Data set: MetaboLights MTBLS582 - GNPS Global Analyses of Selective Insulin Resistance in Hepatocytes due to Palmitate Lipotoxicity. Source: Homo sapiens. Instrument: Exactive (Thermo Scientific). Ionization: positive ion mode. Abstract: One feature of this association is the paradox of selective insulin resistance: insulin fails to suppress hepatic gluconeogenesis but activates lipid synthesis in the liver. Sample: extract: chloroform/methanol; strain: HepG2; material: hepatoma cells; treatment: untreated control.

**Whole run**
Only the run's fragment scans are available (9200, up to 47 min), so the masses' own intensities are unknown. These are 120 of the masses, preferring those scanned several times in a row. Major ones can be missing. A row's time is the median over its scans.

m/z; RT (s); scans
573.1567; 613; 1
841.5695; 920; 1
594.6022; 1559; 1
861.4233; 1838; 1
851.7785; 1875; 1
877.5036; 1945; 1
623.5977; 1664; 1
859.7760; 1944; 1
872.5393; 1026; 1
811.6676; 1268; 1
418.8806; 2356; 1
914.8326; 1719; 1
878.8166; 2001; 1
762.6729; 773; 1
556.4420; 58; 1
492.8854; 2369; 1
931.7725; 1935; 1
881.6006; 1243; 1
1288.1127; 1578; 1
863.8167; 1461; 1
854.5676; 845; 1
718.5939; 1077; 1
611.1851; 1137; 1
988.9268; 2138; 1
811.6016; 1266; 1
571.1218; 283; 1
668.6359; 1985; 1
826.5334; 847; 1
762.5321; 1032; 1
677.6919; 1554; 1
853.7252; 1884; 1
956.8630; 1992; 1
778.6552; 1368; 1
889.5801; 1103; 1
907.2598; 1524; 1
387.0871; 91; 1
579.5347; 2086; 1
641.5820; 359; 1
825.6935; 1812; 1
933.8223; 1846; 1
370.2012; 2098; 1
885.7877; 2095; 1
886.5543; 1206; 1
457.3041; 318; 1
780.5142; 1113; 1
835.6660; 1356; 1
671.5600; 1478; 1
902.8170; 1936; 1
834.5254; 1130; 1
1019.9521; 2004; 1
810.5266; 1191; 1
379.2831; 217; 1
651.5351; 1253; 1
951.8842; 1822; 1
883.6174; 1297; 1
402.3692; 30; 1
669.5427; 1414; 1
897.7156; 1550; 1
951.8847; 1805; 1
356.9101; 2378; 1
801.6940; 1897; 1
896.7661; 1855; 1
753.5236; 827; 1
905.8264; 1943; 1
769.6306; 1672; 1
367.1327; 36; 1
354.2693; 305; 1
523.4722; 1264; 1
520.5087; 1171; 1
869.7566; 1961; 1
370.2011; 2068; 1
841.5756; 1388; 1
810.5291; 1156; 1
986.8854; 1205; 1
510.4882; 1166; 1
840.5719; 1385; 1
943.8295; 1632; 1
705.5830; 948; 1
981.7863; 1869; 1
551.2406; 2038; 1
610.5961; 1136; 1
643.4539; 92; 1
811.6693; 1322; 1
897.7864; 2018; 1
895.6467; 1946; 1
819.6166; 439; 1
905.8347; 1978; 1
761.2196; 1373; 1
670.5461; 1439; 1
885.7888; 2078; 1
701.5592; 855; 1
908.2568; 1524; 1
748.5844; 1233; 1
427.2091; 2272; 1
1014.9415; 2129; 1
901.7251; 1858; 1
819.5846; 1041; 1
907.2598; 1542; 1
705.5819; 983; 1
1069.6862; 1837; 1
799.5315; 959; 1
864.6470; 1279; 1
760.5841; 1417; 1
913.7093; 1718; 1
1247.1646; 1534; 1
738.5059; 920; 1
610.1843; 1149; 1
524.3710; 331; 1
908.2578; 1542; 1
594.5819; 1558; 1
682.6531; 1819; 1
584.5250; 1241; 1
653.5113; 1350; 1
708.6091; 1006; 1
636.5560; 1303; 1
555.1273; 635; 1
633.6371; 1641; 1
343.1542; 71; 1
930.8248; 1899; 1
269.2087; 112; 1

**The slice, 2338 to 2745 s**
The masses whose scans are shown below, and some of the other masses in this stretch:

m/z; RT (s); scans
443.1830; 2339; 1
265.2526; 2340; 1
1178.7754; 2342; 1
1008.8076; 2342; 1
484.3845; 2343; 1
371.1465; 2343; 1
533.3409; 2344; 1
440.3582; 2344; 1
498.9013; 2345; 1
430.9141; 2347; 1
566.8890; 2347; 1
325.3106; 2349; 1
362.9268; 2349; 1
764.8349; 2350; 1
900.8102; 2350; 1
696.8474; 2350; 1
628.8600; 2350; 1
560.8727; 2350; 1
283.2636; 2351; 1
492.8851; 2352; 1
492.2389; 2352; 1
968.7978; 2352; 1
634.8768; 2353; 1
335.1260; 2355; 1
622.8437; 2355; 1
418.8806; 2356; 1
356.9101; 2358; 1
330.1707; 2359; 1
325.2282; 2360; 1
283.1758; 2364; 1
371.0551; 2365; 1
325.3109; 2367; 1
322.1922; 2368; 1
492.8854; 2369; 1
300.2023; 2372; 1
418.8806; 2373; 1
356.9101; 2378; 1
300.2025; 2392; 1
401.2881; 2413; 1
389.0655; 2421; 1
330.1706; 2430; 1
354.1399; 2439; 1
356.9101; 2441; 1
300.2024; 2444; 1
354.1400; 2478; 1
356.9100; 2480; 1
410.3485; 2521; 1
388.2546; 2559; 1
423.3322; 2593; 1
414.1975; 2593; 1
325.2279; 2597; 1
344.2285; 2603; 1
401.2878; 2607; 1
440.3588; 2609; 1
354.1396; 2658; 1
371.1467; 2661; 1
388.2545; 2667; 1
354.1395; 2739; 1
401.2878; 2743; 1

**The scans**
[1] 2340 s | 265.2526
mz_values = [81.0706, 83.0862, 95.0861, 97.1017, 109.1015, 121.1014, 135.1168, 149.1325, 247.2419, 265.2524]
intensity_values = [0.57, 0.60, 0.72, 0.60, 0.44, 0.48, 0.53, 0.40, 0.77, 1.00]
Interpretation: The ion is C18H33O+. Confidence 1.00.
Peak formulas, by exact mass: 265.2524 C18H33O+ precursor | 149.1325 C11H17+ | 135.1168 C10H15+ | 121.1014 C9H13+ | 109.1015 C8H13+ | 97.1017 C7H13+ | 95.0861 C7H11+ | 83.0862 C6H11+ | 81.0706 C6H9+

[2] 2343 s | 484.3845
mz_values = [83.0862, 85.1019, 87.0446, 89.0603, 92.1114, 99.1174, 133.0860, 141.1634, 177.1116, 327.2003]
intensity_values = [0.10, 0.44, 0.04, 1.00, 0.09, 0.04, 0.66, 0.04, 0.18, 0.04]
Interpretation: [M+NH4]+ of C24H50O8; a weak lead is CCCCCCCCCCOCCOCCOCCOCCOCCOCCOCCO or something close to it. Confidence 0.53.
Peak formulas, by exact mass: 141.1634 C10H21+ | 133.0860 C6H13O3+ | 89.0603 C4H9O2+ | 85.1019 C6H13+ | 83.0862 C6H11+

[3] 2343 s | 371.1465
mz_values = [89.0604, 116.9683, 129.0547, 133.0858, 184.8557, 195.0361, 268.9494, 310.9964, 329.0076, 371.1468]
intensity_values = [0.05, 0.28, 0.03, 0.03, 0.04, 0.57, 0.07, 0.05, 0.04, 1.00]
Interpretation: Likely metal adduct ion. Confidence 0.57.

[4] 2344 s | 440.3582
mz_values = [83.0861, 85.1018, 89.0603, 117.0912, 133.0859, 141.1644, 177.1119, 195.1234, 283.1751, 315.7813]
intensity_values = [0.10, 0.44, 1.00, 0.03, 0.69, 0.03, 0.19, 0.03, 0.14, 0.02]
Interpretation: [M+NH4]+ of C22H46O7; a weak lead is CCCCCCCCCCOCCOCCOCCOCCOCCOCCO or something close to it. Confidence 0.52. Class: Organooxygen compounds.
Peak formulas, by exact mass: 177.1119 C8H17O4+ | 133.0859 C6H13O3+ | 89.0603 C4H9O2+ | 85.1018 C6H13+ | 83.0861 C6H11+
Structure candidates for C22H46O7 [M+NH4]+, most likely first: CCCCCCCCCCOCCOCCOCCOCCOCCOCCO: 36% | CC(C)CCCCCCCOCCOCCOCCOCCOCCOCCO: 6% | something else: 58%

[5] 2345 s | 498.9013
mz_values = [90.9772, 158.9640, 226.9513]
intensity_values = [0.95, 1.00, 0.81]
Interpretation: Likely salt cluster ion. Confidence 0.96.

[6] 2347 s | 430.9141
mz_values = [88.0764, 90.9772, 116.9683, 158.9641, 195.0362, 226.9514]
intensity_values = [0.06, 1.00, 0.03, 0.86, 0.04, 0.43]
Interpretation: Likely salt cluster ion. Confidence 0.84.

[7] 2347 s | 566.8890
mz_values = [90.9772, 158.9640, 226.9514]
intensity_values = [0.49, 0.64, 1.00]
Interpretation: Likely salt cluster ion. Confidence 0.80.

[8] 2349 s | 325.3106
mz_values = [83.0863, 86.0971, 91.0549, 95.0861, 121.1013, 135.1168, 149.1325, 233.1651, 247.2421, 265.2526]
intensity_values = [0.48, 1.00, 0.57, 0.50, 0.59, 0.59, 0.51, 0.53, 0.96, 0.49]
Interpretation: By mass alone: 121.1013 C9H13+, 95.0861 C7H11+, 91.0549 C7H7+, 86.0971 C5H12N+, 83.0863 C6H11+.

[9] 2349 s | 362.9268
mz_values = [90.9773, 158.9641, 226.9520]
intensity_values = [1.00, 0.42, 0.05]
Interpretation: Likely salt cluster ion. Confidence 0.94.

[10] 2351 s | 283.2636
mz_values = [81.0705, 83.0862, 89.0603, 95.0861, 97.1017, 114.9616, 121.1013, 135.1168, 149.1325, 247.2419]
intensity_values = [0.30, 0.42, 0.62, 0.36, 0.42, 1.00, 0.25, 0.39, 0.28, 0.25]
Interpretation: The ion is C18H35O2+. Confidence 1.00.
Peak formulas, by exact mass: 149.1325 C11H17+ | 135.1168 C10H15+ | 121.1013 C9H13+ | 97.1017 C7H13+ | 95.0861 C7H11+ | 83.0862 C6H11+ | 81.0705 C6H9+

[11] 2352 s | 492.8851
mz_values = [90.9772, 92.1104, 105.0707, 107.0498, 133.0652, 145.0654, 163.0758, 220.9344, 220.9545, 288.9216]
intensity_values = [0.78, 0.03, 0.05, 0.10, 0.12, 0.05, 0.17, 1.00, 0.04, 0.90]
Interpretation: Likely inorganic or metal-containing ion. This scan alone may not settle the call. Confidence 0.73.

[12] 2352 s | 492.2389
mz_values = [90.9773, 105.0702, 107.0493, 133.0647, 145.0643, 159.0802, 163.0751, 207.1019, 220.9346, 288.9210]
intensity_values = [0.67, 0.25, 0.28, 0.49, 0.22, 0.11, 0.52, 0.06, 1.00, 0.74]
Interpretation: By mass alone: 107.0493 C7H7O+, 105.0702 C8H9+.

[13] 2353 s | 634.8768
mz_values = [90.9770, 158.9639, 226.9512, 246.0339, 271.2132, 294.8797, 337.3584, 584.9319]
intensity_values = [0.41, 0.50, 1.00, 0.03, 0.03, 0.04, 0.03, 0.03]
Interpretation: Likely salt cluster ion. Confidence 0.80.

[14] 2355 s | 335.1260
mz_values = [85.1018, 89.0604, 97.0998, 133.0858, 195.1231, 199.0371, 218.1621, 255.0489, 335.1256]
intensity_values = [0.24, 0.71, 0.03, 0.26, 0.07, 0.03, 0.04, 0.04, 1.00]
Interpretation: Best ion formula, uncertain: C19H20NaO4+. This ion alone may not settle the call. Confidence 0.55.
Peak formulas, by exact mass: 335.1256 C19H20NaO4+ precursor | 199.0371 C10H8NaO3+ | 85.1018 C6H13+

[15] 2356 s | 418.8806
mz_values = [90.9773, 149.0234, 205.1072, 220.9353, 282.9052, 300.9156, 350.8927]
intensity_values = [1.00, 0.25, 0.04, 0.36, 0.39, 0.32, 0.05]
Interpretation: Likely inorganic or metal-containing ion. Confidence 0.80.

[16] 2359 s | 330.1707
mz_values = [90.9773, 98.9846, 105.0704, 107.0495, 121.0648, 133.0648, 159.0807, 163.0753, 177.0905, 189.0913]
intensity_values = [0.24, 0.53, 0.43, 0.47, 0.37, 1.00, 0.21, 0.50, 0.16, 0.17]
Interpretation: [M+NH4]+ of C19H20O4; a weak lead is c1cc(OCC2CO2)ccc1Cc1ccc(OCC2CO2)cc1 or something close to it. Confidence 0.57.
Peak formulas, by exact mass: 189.0913 C12H13O2+ | 163.0753 C10H11O2+ | 159.0807 C11H11O+ | 133.0648 C9H9O+ | 121.0648 C8H9O+ | 107.0495 C7H7O+ | 105.0704 C8H9+
Structure candidates for C19H20O4 [M+NH4]+, most likely first: c1cc(OCC2CO2)ccc1Cc1ccc(OCC2CO2)cc1: 18% | c1ccc(OCC2CO2)c(Cc2ccccc2OCC2CO2)c1: 12% | c1ccc(OCC2CO2)c(Cc2ccc(OCC3CO3)cc2)c1: 7% | something else: 63%

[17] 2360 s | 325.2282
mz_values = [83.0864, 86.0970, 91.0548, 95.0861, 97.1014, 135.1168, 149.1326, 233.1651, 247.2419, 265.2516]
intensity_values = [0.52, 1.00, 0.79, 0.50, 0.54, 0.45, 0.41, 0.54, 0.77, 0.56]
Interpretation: Likely Denatonium, CC[N+](CC)(CC(=O)Nc1c(C)cccc1C)Cc1ccccc1 (C21H29N2O, [M]+). This scan alone may not settle the call. Confidence 0.86.
Peak formulas, by exact mass: 233.1651 C14H21N2O+ (C7H8 lost) | 149.1326 C11H17+ | 135.1168 C10H15+ | 97.1014 C7H13+ | 95.0861 C7H11+ | 91.0548 C7H7+ benzyl/tropylium | 86.0970 C5H12N+ | 83.0864 C6H11+
Structure candidates for C21H29N2O [M]+, most likely first: Denatonium, CC[N+](CC)(CC(=O)Nc1c(C)cccc1C)Cc1ccccc1: 86% | something else: 14%

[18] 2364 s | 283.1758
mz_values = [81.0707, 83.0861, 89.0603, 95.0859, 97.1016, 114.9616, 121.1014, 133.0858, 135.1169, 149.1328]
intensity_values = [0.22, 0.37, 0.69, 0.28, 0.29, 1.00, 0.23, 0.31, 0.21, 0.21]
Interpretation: Best ion formula, uncertain: C12H27O7+. Confidence 0.87.
Peak formulas, by exact mass: 149.1328 C11H17+ | 135.1169 C10H15+ | 133.0858 C6H13O3+ | 121.1014 C9H13+ | 97.1016 C7H13+ | 95.0859 C7H11+ | 89.0603 C4H9O2+ | 83.0861 C6H11+ | 81.0707 C6H9+

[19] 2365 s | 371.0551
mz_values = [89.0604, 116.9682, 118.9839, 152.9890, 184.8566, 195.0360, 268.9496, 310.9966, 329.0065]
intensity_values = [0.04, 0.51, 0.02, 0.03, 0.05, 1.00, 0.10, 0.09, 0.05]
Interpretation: Likely metal adduct ion. Confidence 0.78.

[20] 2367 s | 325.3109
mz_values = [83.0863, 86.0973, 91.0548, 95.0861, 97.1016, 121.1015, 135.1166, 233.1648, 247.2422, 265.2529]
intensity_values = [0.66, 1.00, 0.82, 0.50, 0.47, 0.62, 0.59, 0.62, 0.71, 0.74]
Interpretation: By mass alone: 121.1015 C9H13+, 97.1016 C7H13+, 95.0861 C7H11+, 91.0548 C7H7+, 86.0973 C5H12N+, 83.0863 C6H11+.

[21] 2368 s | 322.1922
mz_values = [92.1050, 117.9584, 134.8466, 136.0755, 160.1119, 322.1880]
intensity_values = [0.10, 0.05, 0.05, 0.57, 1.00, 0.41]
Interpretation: [M]+ of C20H24N3O; a weak lead is Basic yellow 28, COc1ccc(N(C)N=CC2=[N+](C)c3ccccc3C2(C)C)cc1 or something close to it. Confidence 0.53.
Peak formulas, by exact mass: 160.1119 C11H14N+ | 136.0755 C8H10NO+
Structure candidates for C20H24N3O [M]+, most likely first: Basic yellow 28, COc1ccc(N(C)N=CC2=[N+](C)c3ccccc3C2(C)C)cc1: 46% | something else: 54%

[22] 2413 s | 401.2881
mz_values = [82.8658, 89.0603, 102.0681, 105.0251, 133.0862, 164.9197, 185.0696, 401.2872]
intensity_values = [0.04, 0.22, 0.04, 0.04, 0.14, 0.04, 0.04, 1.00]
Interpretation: C20H42NaO6+; most likely C20H42O6 as [M+Na]+. No structure assigned. This ion alone may not settle the call. Confidence 0.80.
Peak formulas, by exact mass: 401.2872 C20H42NaO6+ precursor | 133.0862 C6H13O3+ | 89.0603 C4H9O2+

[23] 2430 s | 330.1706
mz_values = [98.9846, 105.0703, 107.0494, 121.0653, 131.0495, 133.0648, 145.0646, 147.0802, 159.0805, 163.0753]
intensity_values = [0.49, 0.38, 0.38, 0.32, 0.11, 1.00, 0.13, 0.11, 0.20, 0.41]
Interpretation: [M+NH4]+ of C19H20O4; a weak lead is c1cc(OCC2CO2)ccc1Cc1ccc(OCC2CO2)cc1 or something close to it. Confidence 0.57.
Peak formulas, by exact mass: 163.0753 C10H11O2+ | 159.0805 C11H11O+ | 147.0802 C10H11O+ | 145.0646 C10H9O+ | 133.0648 C9H9O+ | 131.0495 C9H7O+ | 121.0653 C8H9O+ | 107.0494 C7H7O+ | 105.0703 C8H9+
Structure candidates for C19H20O4 [M+NH4]+, most likely first: c1cc(OCC2CO2)ccc1Cc1ccc(OCC2CO2)cc1: 18% | c1ccc(OCC2CO2)c(Cc2ccccc2OCC2CO2)c1: 12% | c1ccc(OCC2CO2)c(Cc2ccc(OCC3CO3)cc2)c1: 7% | something else: 63%

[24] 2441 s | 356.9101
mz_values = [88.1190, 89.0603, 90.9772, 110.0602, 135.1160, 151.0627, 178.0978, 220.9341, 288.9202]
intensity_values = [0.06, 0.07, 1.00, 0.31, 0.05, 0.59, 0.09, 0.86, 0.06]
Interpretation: By mass alone: 110.0602 C6H8NO+, 89.0603 C4H9O2+.

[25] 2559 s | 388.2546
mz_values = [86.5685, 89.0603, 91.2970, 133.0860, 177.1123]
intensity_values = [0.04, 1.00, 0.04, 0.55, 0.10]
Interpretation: C16H34O9, seen as [M+NH4]+; assigned to Octaethylene glycol, OCCOCCOCCOCCOCCOCCOCCOCCO. Confidence 0.91.
Peak formulas, by exact mass: 177.1123 C8H17O4+ | 133.0860 C6H13O3+ | 89.0603 C4H9O2+
Structure candidates for C16H34O9 [M+NH4]+, most likely first: Octaethylene glycol, OCCOCCOCCOCCOCCOCCOCCOCCO: 91% | something else: 9%

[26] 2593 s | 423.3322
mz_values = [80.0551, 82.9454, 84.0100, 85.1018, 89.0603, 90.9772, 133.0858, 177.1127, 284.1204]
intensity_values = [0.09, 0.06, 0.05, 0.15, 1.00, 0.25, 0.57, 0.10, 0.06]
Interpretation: [M+H]+ of C22H46O7; a weak lead is CCCCCCCCCCOCCOCCOCCOCCOCCOCCO or something close to it. Confidence 0.52. Class: Organooxygen compounds.
Peak formulas, by exact mass: 177.1127 C8H17O4+ | 133.0858 C6H13O3+ | 89.0603 C4H9O2+ | 85.1018 C6H13+
Structure candidates for C22H46O7 [M+H]+, most likely first: CCCCCCCCCCOCCOCCOCCOCCOCCOCCO: 38% | something else: 62%

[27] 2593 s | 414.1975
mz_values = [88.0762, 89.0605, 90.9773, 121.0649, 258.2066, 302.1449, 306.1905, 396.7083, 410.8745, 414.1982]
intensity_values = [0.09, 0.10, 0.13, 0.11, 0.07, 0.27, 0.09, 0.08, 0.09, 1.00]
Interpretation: By mass alone: 121.0649 C8H9O+, 89.0605 C4H9O2+, 88.0762 C4H10NO+.

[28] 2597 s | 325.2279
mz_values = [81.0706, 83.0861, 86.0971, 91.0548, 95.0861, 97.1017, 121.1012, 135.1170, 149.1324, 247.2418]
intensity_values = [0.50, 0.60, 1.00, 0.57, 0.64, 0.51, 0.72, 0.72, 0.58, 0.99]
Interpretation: Denatonium, CC[N+](CC)(CC(=O)Nc1c(C)cccc1C)Cc1ccccc1 or a close isomer (C21H29N2O, [M]+). Confidence 0.93.
Peak formulas, by exact mass: 149.1324 C11H17+ | 135.1170 C10H15+ | 121.1012 C9H13+ | 97.1017 C7H13+ | 95.0861 C7H11+ | 91.0548 C7H7+ | 86.0971 C5H12N+ | 83.0861 C6H11+ | 81.0706 C6H9+
Structure candidates for C21H29N2O [M]+, most likely first: Denatonium, CC[N+](CC)(CC(=O)Nc1c(C)cccc1C)Cc1ccccc1: 40% | something else: 60%

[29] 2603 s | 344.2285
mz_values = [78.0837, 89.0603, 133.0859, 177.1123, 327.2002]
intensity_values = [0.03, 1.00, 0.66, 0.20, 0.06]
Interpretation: C14H30O8, seen as [M+NH4]+; assigned to heptaethylene glycol, OCCOCCOCCOCCOCCOCCOCCO. Confidence 0.95. Class: Organooxygen compounds.
Peak formulas, by exact mass: 177.1123 C8H17O4+ | 133.0859 C6H13O3+ | 89.0603 C4H9O2+
Structure candidates for C14H30O8 [M+NH4]+, most likely first: heptaethylene glycol, OCCOCCOCCOCCOCCOCCOCCO: 95% | something else: 5%

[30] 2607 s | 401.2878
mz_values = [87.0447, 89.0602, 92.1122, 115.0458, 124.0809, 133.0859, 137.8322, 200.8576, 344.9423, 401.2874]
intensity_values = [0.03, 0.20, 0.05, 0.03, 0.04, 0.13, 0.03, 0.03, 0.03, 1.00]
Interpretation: C20H42NaO6+; most likely C20H42O6 as [M+Na]+. No structure assigned. This ion alone may not settle the call. Confidence 0.91.
Peak formulas, by exact mass: 401.2874 C20H42NaO6+ precursor | 133.0859 C6H13O3+ | 89.0602 C4H9O2+ | 87.0447 C4H7O2+

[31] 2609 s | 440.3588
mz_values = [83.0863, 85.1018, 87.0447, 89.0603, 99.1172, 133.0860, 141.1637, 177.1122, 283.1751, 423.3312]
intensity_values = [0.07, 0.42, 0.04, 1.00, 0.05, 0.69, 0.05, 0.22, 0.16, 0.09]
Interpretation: C22H50NO7+; most likely C22H46O7 as [M+NH4]+. No structure assigned. Confidence 0.99.
Peak formulas, by exact mass: 177.1122 C8H17O4+ | 141.1637 C10H21+ | 133.0860 C6H13O3+ | 99.1172 C7H15+ | 89.0603 C4H9O2+ | 87.0447 C4H7O2+ | 85.1018 C6H13+ | 83.0863 C6H11+
Structure candidates for C22H46O7 [M+NH4]+, most likely first: CCCCCCCCCCOCCOCCOCCOCCOCCOCCO: 45% | CC(C)CCCCCCCOCCOCCOCCOCCOCCOCCO: 6% | something else: 49%

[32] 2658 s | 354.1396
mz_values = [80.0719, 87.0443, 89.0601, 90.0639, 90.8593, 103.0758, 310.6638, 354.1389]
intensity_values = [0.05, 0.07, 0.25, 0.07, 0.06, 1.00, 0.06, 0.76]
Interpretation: By mass alone: 103.0758 C5H11O2+, 89.0601 C4H9O2+, 87.0443 C4H7O2+. Tentative formulas, best first: C13H24NO10+, score 0.47.

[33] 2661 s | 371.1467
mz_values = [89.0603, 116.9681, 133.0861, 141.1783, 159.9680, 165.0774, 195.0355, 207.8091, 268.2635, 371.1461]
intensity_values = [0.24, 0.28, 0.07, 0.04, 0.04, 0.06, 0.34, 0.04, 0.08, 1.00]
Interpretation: By mass alone: 133.0861 C6H13O3+, 89.0603 C4H9O2+.

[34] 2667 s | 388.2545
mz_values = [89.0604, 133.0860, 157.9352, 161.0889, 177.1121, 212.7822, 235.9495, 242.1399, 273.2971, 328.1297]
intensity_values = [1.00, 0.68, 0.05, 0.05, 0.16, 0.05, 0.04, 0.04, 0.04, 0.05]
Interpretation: Likely Octaethylene glycol, OCCOCCOCCOCCOCCOCCOCCOCCO (C16H34O9, [M+NH4]+). Confidence 0.90.
Peak formulas, by exact mass: 177.1121 C8H17O4+ | 133.0860 C6H13O3+ | 89.0604 C4H9O2+
Structure candidates for C16H34O9 [M+NH4]+, most likely first: Octaethylene glycol, OCCOCCOCCOCCOCCOCCOCCOCCO: 90% | something else: 10%

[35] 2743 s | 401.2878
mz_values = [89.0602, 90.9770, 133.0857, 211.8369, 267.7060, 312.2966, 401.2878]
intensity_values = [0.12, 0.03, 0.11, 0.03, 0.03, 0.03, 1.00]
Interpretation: C20H42NaO6+; most likely C20H42O6 as [M+Na]+. No structure assigned. This ion alone may not settle the call. Confidence 0.91.
Peak formulas, by exact mass: 401.2878 C20H42NaO6+ precursor | 133.0857 C6H13O3+ | 89.0602 C4H9O2+

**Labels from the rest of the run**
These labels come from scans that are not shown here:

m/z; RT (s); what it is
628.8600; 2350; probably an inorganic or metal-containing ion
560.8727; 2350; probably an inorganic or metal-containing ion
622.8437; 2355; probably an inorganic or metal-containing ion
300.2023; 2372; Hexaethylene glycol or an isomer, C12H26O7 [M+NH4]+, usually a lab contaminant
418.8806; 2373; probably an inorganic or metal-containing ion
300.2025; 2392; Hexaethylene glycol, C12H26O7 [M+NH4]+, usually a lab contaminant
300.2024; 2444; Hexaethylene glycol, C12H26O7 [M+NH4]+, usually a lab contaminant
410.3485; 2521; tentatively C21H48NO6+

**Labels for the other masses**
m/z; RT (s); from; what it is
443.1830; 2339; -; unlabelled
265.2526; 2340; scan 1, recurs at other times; C18H33O+ (perhaps background, or a peak's tail)
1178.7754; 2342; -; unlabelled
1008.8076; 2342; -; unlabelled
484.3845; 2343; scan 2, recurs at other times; tentatively CCCCCCCCCCOCCOCCOCCOCCOCCOCCOCCO or an isomer, C24H50O8 [M+NH4]+, usually a lab contaminant (perhaps background, or a peak's tail)
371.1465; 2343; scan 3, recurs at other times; probably a metal adduct ion (perhaps background, or a peak's tail)
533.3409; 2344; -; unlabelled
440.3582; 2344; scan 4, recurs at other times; tentatively CCCCCCCCCCOCCOCCOCCOCCOCCOCCO or an isomer, C22H46O7 [M+NH4]+, usually a lab contaminant (perhaps background, or a peak's tail)
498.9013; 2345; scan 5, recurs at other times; probably a salt cluster ion (perhaps background, or a peak's tail)
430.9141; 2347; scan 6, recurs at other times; probably a salt cluster ion (perhaps background, or a peak's tail)
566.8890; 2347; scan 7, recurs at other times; probably a salt cluster ion (perhaps background, or a peak's tail)
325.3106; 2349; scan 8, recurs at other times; unlabelled (perhaps background, or a peak's tail)
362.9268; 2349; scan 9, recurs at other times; probably a salt cluster ion (perhaps background, or a peak's tail)
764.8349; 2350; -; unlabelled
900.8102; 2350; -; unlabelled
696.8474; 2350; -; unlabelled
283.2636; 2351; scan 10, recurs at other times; C18H35O2+ (perhaps background, or a peak's tail)
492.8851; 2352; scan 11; probably an inorganic or metal-containing ion
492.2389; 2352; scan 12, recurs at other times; unlabelled (perhaps background, or a peak's tail)
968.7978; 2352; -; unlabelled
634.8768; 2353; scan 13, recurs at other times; probably a salt cluster ion (perhaps background, or a peak's tail)
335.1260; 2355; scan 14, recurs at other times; tentatively C19H20NaO4+ (perhaps background, or a peak's tail)
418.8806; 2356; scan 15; probably an inorganic or metal-containing ion
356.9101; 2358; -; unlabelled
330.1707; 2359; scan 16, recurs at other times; tentatively c1cc(OCC2CO2)ccc1Cc1ccc(OCC2CO2)cc1 or an isomer, C19H20O4 [M+NH4]+, usually a lab contaminant (perhaps background, or a peak's tail)
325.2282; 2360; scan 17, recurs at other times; likely Denatonium, C21H29N2O [M]+, usually a lab contaminant (perhaps background, or a peak's tail)
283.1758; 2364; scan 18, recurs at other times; tentatively C12H27O7+ (perhaps background, or a peak's tail)
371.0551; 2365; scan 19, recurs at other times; probably a metal adduct ion (perhaps background, or a peak's tail)
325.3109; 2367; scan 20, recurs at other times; unlabelled (perhaps background, or a peak's tail)
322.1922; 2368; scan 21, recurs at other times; tentatively Basic yellow 28 or an isomer, C20H24N3O [M]+ (perhaps background, or a peak's tail)
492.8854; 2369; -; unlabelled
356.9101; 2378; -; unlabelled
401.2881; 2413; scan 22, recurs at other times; probably C20H42O6 [M+Na]+ (perhaps background, or a peak's tail)
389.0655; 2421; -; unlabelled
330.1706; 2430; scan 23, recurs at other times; tentatively c1cc(OCC2CO2)ccc1Cc1ccc(OCC2CO2)cc1 or an isomer, C19H20O4 [M+NH4]+, usually a lab contaminant (perhaps background, or a peak's tail)
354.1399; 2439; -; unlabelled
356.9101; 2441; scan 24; unlabelled
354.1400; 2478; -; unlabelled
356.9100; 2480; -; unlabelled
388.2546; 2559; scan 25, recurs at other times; Octaethylene glycol, C16H34O9 [M+NH4]+, usually a lab contaminant (perhaps background, or a peak's tail)
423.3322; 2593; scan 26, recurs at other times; tentatively CCCCCCCCCCOCCOCCOCCOCCOCCOCCO or an isomer, C22H46O7 [M+H]+, usually a lab contaminant (perhaps background, or a peak's tail)
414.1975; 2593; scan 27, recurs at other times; unlabelled (perhaps background, or a peak's tail)
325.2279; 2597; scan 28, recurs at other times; Denatonium or an isomer, C21H29N2O [M]+, usually a lab contaminant (perhaps background, or a peak's tail)
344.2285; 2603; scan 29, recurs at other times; heptaethylene glycol, C14H30O8 [M+NH4]+, usually a lab contaminant (perhaps background, or a peak's tail)
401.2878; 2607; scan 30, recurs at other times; probably C20H42O6 [M+Na]+ (perhaps background, or a peak's tail)
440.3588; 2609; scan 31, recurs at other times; probably C22H46O7 [M+NH4]+ (perhaps background, or a peak's tail)
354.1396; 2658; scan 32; unlabelled
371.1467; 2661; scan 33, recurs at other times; unlabelled (perhaps background, or a peak's tail)
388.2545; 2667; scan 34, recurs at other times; likely Octaethylene glycol, C16H34O9 [M+NH4]+, usually a lab contaminant (perhaps background, or a peak's tail)
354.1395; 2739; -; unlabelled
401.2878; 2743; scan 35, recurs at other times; probably C20H42O6 [M+Na]+ (perhaps background, or a peak's tail)